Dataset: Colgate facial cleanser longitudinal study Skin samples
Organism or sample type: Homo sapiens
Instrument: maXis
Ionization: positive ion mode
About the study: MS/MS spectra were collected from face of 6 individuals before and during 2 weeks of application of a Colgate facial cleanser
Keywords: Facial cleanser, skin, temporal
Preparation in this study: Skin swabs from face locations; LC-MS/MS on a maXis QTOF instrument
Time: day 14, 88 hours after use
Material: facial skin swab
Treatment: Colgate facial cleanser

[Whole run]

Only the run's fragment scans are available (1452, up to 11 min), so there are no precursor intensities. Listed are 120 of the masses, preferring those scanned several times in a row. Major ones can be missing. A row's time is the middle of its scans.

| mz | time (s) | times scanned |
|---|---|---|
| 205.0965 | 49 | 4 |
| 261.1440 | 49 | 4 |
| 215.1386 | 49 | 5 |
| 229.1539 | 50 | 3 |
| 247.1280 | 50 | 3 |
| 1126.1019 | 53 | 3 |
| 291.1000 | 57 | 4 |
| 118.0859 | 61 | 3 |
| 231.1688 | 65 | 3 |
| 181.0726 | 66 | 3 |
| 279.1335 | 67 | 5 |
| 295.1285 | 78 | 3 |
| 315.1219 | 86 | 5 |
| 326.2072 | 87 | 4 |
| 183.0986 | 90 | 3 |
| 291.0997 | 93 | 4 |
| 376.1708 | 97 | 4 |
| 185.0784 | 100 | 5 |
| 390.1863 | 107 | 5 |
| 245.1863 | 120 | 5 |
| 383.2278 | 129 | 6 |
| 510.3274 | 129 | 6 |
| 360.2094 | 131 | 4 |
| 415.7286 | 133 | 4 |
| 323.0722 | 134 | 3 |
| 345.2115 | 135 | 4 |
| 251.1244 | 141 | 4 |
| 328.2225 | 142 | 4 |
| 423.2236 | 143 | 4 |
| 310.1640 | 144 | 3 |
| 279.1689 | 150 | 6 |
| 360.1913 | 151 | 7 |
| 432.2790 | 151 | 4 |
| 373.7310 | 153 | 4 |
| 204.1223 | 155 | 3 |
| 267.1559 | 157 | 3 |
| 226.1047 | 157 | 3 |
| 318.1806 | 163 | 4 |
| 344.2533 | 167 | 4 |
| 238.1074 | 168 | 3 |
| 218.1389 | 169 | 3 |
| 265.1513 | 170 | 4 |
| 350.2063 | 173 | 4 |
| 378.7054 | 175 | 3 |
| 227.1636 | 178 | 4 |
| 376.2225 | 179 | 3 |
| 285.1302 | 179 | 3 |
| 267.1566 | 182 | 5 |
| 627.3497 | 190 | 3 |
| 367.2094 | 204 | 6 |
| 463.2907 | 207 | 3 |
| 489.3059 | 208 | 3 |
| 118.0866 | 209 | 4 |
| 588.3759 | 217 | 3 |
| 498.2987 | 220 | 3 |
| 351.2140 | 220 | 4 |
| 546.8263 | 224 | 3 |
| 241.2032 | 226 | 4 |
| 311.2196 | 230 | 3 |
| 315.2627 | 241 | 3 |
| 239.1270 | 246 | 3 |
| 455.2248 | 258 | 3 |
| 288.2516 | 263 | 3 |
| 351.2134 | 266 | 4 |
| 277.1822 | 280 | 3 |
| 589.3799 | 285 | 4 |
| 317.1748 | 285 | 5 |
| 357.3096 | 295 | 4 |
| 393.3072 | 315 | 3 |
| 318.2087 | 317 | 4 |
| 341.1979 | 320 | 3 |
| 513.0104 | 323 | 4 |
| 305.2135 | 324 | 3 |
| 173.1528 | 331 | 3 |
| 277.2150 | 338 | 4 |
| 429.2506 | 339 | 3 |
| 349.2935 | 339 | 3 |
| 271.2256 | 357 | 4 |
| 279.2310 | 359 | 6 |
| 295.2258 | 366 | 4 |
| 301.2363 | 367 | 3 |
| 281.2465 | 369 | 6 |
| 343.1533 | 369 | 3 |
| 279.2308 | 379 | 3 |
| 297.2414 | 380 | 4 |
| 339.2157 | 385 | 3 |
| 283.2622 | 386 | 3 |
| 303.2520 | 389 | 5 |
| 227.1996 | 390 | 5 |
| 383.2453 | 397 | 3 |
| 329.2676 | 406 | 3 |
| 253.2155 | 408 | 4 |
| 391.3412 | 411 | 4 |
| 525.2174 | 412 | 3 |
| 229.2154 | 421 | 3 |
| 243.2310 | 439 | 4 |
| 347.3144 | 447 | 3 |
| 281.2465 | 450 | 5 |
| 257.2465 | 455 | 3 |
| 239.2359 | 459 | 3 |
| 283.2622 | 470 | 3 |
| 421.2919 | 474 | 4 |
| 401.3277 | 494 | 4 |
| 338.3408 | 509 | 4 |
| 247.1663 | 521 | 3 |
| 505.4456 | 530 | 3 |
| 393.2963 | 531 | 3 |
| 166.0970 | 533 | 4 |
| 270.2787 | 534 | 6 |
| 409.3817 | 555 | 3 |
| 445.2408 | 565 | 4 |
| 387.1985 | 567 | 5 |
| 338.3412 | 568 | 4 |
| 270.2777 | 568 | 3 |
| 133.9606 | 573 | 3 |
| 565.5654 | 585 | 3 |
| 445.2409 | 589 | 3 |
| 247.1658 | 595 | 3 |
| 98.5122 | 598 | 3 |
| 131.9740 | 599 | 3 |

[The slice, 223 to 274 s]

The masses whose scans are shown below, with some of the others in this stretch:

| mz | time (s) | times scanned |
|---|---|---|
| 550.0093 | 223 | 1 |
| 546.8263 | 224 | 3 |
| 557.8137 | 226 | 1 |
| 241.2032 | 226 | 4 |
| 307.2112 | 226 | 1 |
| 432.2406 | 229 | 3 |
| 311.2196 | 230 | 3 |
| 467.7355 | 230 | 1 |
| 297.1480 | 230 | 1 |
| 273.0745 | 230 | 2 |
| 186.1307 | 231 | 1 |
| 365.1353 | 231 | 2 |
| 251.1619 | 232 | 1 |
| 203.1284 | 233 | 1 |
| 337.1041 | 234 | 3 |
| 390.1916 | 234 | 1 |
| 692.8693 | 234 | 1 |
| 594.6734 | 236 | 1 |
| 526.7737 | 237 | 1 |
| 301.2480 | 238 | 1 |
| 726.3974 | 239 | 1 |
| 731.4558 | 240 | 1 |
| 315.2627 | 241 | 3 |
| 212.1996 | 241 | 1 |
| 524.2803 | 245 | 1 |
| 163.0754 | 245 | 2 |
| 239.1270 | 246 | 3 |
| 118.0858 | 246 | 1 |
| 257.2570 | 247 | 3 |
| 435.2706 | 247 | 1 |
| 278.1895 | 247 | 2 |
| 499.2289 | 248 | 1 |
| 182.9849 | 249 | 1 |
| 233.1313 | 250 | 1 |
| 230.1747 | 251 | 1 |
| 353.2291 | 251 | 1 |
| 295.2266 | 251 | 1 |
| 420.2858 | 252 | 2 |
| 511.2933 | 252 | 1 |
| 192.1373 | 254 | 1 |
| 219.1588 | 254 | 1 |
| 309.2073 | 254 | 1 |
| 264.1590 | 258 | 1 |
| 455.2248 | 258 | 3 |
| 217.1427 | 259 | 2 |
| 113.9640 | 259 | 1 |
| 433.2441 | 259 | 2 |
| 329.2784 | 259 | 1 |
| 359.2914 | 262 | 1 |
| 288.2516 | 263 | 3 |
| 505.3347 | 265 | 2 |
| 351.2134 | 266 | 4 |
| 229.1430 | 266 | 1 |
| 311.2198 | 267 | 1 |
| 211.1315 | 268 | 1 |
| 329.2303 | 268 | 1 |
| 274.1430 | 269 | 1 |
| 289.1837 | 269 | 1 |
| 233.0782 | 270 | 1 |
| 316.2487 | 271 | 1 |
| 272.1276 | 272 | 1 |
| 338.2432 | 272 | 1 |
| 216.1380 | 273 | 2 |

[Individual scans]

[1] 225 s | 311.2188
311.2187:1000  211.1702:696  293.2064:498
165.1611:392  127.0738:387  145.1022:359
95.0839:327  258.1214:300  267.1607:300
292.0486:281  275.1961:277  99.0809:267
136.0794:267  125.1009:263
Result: Ion formula C18H31O4+; adduct and structure open. A better scan would help confirm this.

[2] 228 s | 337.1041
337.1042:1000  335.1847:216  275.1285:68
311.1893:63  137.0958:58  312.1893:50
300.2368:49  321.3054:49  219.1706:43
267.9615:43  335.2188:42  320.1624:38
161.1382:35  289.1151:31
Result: Best ion formula, uncertain: C18H18NaO5+. Another ion of the same compound would help confirm this.

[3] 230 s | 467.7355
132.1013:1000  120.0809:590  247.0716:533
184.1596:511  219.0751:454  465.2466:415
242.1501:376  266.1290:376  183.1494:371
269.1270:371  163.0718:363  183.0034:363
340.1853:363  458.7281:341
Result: Fragments with one fitting formula: 120.0809 C8H10N+. Commonly read as 120.0809 (phenylalanine immonium), though other structures fit. No confident formula. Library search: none.

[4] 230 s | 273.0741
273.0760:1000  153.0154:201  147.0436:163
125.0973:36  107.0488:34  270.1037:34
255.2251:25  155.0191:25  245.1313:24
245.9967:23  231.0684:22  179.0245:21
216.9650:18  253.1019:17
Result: Ion formula C15H13O5+; adduct and structure open.

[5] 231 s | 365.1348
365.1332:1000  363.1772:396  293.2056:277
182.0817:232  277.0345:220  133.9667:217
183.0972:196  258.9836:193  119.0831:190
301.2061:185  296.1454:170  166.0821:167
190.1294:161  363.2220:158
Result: Best ion formula, uncertain: C20H22NaO5+. Another ion of the same compound would help confirm this. Much of the strong signal is not assigned to this ion.

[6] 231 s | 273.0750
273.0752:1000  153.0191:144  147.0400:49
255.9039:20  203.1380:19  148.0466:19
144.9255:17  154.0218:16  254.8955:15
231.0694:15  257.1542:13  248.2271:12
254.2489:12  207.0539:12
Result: C15H13O5+; most likely C15H12O5 as [M+H]+. No structure assigned.

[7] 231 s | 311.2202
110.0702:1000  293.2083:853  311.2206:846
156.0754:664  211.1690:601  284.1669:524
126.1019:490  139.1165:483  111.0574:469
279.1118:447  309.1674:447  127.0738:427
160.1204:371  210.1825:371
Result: Best ion formula, uncertain: C18H31O4+. A better scan would help confirm this. Much of the strong signal is not assigned to this ion.

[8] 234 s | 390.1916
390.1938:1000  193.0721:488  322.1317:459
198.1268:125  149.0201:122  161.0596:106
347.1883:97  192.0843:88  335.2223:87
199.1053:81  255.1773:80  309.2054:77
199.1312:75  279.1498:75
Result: [M+H]+ of C22H23N5O2; best candidate, uncertain: Roquefortine C, C=CC(C)(C)C12CC3C(O)=NC(=Cc4cnc[nH]4)C(=O)N3C1Nc1ccccc12.

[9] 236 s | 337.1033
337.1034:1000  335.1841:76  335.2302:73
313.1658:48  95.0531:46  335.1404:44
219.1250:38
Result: Best ion formula, uncertain: C18H18NaO5+. Another ion of the same compound would help confirm this.

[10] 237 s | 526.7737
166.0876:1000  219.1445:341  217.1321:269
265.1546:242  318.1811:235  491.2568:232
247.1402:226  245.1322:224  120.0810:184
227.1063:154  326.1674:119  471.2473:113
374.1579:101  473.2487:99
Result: Fragments with one fitting formula: 120.0810 C8H10N+. Commonly read as 120.0810 (phenylalanine immonium), though other structures fit. No confident formula. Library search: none.

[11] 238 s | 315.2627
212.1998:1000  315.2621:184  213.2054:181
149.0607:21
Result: [M+H]+ of C17H34N2O3; best candidate, uncertain: 2-[3-(decanoylamino)propyl-dimethylazaniumyl]acetate, CCCCCCCCCC(=O)NCCC[N+](C)(C)CC(=O)[O-].
Peaks: 315.2621: precursor; 212.1998: C13H26NO+
Possible structures for C17H34N2O3 [M+H]+ (probability): 2-[3-(decanoylamino)propyl-dimethylazaniumyl]acetate, CCCCCCCCCC(=O)NCCC[N+](C)(C)CC(=O)[O-], p=53%; none of these, p=47%

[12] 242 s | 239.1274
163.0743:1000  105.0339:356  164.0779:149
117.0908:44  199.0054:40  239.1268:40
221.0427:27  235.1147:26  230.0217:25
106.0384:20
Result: C13H19O4+; most likely C13H18O4 as [M+H]+. No structure assigned. Likely class: Benzene and substituted derivatives.
Peaks: 239.1268: precursor; 163.0743: C10H11O2+ (loss of C3H8O2); 117.0908: C6H13O2+; 105.0339: C7H5O+

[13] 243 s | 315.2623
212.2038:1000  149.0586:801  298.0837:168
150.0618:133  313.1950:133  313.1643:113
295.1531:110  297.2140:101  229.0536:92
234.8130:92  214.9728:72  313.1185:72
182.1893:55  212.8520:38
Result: Ion formula C17H35N2O3+; adduct and structure open. A better scan would help confirm this. Much of the strong signal is not assigned to this ion.

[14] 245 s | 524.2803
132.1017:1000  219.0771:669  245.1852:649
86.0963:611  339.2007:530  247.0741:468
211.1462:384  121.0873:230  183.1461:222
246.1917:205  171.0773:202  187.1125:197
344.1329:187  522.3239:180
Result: Fragments with one fitting formula: 86.0963 C5H12N+. Commonly read as 86.0963 (leucine or isoleucine immonium), though other structures fit. No confident formula. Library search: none.

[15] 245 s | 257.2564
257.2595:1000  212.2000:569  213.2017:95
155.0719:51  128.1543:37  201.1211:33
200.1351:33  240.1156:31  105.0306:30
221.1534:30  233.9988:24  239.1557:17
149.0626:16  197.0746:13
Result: Best ion formula, uncertain: C15H33N2O+. A better scan would help confirm this.
Peaks: 257.2595: precursor; 212.2000: C13H26NO+ (loss of C2H7N)

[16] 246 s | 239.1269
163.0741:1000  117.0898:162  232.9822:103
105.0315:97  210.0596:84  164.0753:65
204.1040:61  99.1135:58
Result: C13H19O4+; most likely C13H18O4 as [M+H]+. No structure assigned. Likely class: Benzene and substituted derivatives. A better scan would help confirm this.
Peaks: 163.0741: C10H11O2+ (loss of C3H8O2); 117.0898: C6H13O2+

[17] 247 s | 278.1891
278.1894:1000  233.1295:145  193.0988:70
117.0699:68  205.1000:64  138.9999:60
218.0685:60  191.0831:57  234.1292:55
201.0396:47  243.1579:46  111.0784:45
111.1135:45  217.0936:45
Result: Best ion formula, uncertain: C20H24N+.

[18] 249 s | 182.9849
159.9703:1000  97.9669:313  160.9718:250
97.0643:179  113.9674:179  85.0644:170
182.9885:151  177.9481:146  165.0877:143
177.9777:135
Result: Likely inorganic or metal-containing ion.

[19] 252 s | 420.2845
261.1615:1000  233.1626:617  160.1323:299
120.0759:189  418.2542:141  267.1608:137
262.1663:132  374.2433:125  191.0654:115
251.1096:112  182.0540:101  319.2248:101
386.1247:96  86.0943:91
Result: C23H38N3O4+; most likely C23H37N3O4 as [M+H]+. No structure assigned.
Peaks: 374.2433: C21H32N3O3+ (loss of C2H6O); 319.2248: C20H31O3+; 267.1608: C15H23O4+; 160.1323: C8H18NO2+; 120.0759: C3H10N3O2+
Possible structures for C23H37N3O4 [M+H]+ (probability): CCOC(=O)C(NC(=O)C(CC(C)C)NC(=O)C(N)Cc1ccccc1)C(C)CC (in silico), p=8%; CCOC(=O)C(CC(C)C)NC(=O)C(Cc1ccccc1)NC(=O)C(N)CC(C)C (in silico), p=5%; CCOC(=O)C(NC(=O)C(Cc1ccccc1)NC(=O)C(N)CC(C)C)C(C)CC (in silico), p=4%; none of these, p=83%

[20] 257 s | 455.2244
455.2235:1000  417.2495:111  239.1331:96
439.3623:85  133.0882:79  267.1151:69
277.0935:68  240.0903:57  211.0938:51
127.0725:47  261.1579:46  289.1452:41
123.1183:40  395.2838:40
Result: Best ion formula, uncertain: C21H36NaO9+. Another ion of the same compound would help confirm this.

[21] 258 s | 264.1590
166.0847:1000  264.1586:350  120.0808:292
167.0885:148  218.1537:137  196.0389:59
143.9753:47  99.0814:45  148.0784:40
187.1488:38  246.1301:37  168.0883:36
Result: [M+H]+ of C15H21NO3; best candidate, uncertain: Phe-C6:0, CCCCCC(=O)NC(Cc1ccccc1)C(=O)O. Likely class: Carboxylic acids and derivatives.
Peaks: 264.1586: precursor; 218.1537: C14H20NO+ (loss of CH2O2); 166.0847: C9H12NO2+ (loss of C6H10O); 120.0808: C8H10N+; 99.0814: C6H11O+
Possible structures for C15H21NO3 [M+H]+ (probability): Phe-C6:0, CCCCCC(=O)NC(Cc1ccccc1)C(=O)O, p=64%; 2-(4-methylpentanoylamino)-3-phenylpropanoic acid, CC(C)CCC(=O)NC(Cc1ccccc1)C(=O)O, p=7%; none of these, p=29%

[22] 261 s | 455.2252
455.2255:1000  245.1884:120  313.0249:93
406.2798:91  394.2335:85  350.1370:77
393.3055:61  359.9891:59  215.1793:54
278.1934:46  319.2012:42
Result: Best ion formula, uncertain: C21H36NaO9+. Another ion of the same compound would help confirm this.

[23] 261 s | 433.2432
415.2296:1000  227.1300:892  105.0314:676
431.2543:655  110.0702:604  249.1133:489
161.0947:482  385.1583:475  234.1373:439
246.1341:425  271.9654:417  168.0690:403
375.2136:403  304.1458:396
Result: Best ion formula, uncertain: C21H37O9+. A better scan would help confirm this. Much of the strong signal is not assigned to this ion.

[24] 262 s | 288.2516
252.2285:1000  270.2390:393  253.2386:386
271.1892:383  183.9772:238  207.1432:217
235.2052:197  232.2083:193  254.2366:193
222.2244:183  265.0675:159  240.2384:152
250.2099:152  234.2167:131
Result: Ion formula C16H34NO3+; adduct and structure open. A better scan would help confirm this.

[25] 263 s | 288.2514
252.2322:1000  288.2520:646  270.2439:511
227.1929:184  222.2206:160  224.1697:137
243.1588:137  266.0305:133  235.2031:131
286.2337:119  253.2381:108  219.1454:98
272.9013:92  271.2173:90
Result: Best ion formula, uncertain: C16H34NO3+.
Peaks: 288.2520: precursor; 270.2439: C16H32NO2+ (loss of H2O); 252.2322: C16H30NO+ (loss of 2 H2O); 222.2206: C15H28N+
Possible structures for C16H33NO3 [M+H]+ (probability): 2-(hydroxymethyl)-5-undecylpyrrolidine-3,4-diol, CCCCCCCCCCCC1NC(CO)C(O)C1O, p=12%; none of these, p=88%

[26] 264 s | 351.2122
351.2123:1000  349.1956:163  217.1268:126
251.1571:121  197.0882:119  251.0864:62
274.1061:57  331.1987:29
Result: Best ion formula, uncertain: C18H32NaO5+. Another ion of the same compound would help confirm this.

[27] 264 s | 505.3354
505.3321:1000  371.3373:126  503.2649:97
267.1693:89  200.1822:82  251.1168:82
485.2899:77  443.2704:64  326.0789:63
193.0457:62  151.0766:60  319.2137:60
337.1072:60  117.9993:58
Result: Best ion formula, uncertain: C24H50NaO9+. Another ion of the same compound would help confirm this.

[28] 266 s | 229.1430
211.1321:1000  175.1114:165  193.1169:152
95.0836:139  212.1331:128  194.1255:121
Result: Ion formula C12H21O4+; adduct and structure open.
Peaks: 211.1321: C12H19O3+ (loss of H2O); 175.1114: C12H15O+ (loss of 3 H2O)

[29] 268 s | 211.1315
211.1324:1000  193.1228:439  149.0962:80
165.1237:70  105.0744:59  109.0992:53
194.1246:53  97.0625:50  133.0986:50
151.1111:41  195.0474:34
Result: C12H19O3+; most likely C12H18O3 as [M+H]+. No structure assigned.
Peaks: 211.1324: precursor; 193.1228: C12H17O2+ (loss of H2O); 151.1111: C10H15O+ (loss of C2H4O2); 149.0962: C10H13O+ (loss of C2H6O2)
Possible structures for C12H18O3 [M+H]+ (probability): Jasmonic acid, CCC=CCC1C(=O)CCC1CC(=O)O, p=34%; none of these, p=66%

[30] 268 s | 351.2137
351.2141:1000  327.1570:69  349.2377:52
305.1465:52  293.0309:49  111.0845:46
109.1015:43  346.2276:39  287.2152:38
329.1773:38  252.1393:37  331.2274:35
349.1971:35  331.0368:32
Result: Best ion formula, uncertain: C20H31O5+. A better scan would help confirm this.

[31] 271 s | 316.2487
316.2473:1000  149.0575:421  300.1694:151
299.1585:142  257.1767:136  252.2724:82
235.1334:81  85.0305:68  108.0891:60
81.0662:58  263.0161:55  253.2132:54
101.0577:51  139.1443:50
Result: Best ion formula, uncertain: C17H34NO4+. A better scan would help confirm this.

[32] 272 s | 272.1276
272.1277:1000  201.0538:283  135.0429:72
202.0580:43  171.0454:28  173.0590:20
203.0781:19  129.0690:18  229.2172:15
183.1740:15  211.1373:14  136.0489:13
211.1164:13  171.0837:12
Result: Ranked ion formulas (unconfirmed): C16H18NO3+ 0.85. The first would be C16H17NO3 as [M+H]+. Under C16H18NO3+: peaks explained: 201.0538 C12H9O3+, 173.0590 C11H9O2+, 135.0429 C8H7O2+, 129.0690 C10H9+. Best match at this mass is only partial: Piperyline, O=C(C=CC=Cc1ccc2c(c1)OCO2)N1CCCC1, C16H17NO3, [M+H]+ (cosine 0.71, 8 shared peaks).

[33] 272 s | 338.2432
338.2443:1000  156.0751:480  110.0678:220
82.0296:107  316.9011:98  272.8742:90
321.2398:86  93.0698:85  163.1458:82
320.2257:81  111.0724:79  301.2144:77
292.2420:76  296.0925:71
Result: Ion formula C18H32N3O3+; adduct and structure open.

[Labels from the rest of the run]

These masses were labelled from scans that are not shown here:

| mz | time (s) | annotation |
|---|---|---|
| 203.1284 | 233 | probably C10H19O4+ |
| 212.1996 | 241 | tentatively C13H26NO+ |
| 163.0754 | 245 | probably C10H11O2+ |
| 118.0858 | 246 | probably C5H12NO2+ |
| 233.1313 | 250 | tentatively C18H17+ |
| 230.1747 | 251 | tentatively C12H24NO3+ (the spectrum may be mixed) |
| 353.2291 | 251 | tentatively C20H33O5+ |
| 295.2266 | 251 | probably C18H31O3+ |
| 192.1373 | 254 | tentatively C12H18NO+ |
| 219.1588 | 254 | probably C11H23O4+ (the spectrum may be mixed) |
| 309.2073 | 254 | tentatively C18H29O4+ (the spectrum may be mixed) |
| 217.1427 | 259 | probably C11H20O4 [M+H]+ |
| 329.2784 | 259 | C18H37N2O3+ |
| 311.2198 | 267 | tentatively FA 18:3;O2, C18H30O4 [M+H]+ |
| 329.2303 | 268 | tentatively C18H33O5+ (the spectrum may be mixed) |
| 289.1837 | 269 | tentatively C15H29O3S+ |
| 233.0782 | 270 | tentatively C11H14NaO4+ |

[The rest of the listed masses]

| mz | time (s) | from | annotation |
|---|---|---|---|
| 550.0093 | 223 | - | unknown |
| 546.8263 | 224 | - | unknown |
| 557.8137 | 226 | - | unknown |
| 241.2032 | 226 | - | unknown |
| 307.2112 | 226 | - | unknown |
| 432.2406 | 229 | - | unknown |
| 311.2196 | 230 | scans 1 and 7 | probably C18H31O4+ |
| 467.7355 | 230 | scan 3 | unknown |
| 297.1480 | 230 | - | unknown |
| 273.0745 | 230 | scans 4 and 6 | probably C15H12O5 [M+H]+ |
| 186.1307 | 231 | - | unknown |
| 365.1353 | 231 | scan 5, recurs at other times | tentatively C20H22NaO5+ (the spectrum may be mixed) (perhaps background, or a peak's tail) |
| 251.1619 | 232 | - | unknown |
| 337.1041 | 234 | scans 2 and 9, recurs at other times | tentatively C18H18NaO5+ (perhaps background, or a peak's tail) |
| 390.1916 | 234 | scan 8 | tentatively Roquefortine C, C22H23N5O2 [M+H]+ |
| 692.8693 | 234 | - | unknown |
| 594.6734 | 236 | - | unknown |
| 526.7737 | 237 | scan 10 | unknown |
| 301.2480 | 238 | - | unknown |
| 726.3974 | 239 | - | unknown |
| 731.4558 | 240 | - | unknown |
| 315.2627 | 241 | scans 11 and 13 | tentatively 2-[3-(decanoylamino)propyl-dimethylazaniumyl]acetate, C17H34N2O3 [M+H]+, usually a lab contaminant |
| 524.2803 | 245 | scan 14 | unknown |
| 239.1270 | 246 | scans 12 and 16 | probably C13H18O4 [M+H]+ |
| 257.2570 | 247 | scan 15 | tentatively C15H33N2O+ |
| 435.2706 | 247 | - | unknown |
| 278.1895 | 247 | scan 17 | tentatively C20H24N+ |
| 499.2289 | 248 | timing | probably [2M+Na]+ of the molecule that gives 239.1270 (C13H18O4) |
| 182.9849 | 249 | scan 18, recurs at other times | probably an inorganic or metal-containing ion (perhaps background, or a peak's tail) |
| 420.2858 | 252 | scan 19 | probably C23H37N3O4 [M+H]+ |
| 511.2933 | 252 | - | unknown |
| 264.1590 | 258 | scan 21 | tentatively Phe-C6:0, C15H21NO3 [M+H]+ |
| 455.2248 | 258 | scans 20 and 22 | tentatively C21H36NaO9+ |
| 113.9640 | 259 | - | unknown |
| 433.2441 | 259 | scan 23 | tentatively C21H37O9+ (the spectrum may be mixed) |
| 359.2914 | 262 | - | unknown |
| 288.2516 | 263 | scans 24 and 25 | probably C16H34NO3+ |
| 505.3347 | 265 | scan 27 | tentatively C24H50NaO9+ |
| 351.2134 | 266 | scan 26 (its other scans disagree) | tentatively C18H32NaO5+ |
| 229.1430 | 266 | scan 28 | C12H21O4+ |
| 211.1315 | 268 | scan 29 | probably C12H18O3 [M+H]+ |
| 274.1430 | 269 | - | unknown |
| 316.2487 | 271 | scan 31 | tentatively C17H34NO4+ |
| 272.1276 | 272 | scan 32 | unknown |
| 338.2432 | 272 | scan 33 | probably C18H32N3O3+ |
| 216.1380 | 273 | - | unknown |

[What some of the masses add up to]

- At 246 s, 2 masses probably come from one molecule, C13H18O4: 239.1270 [M+H]+ and 499.2289 [2M+Na]+.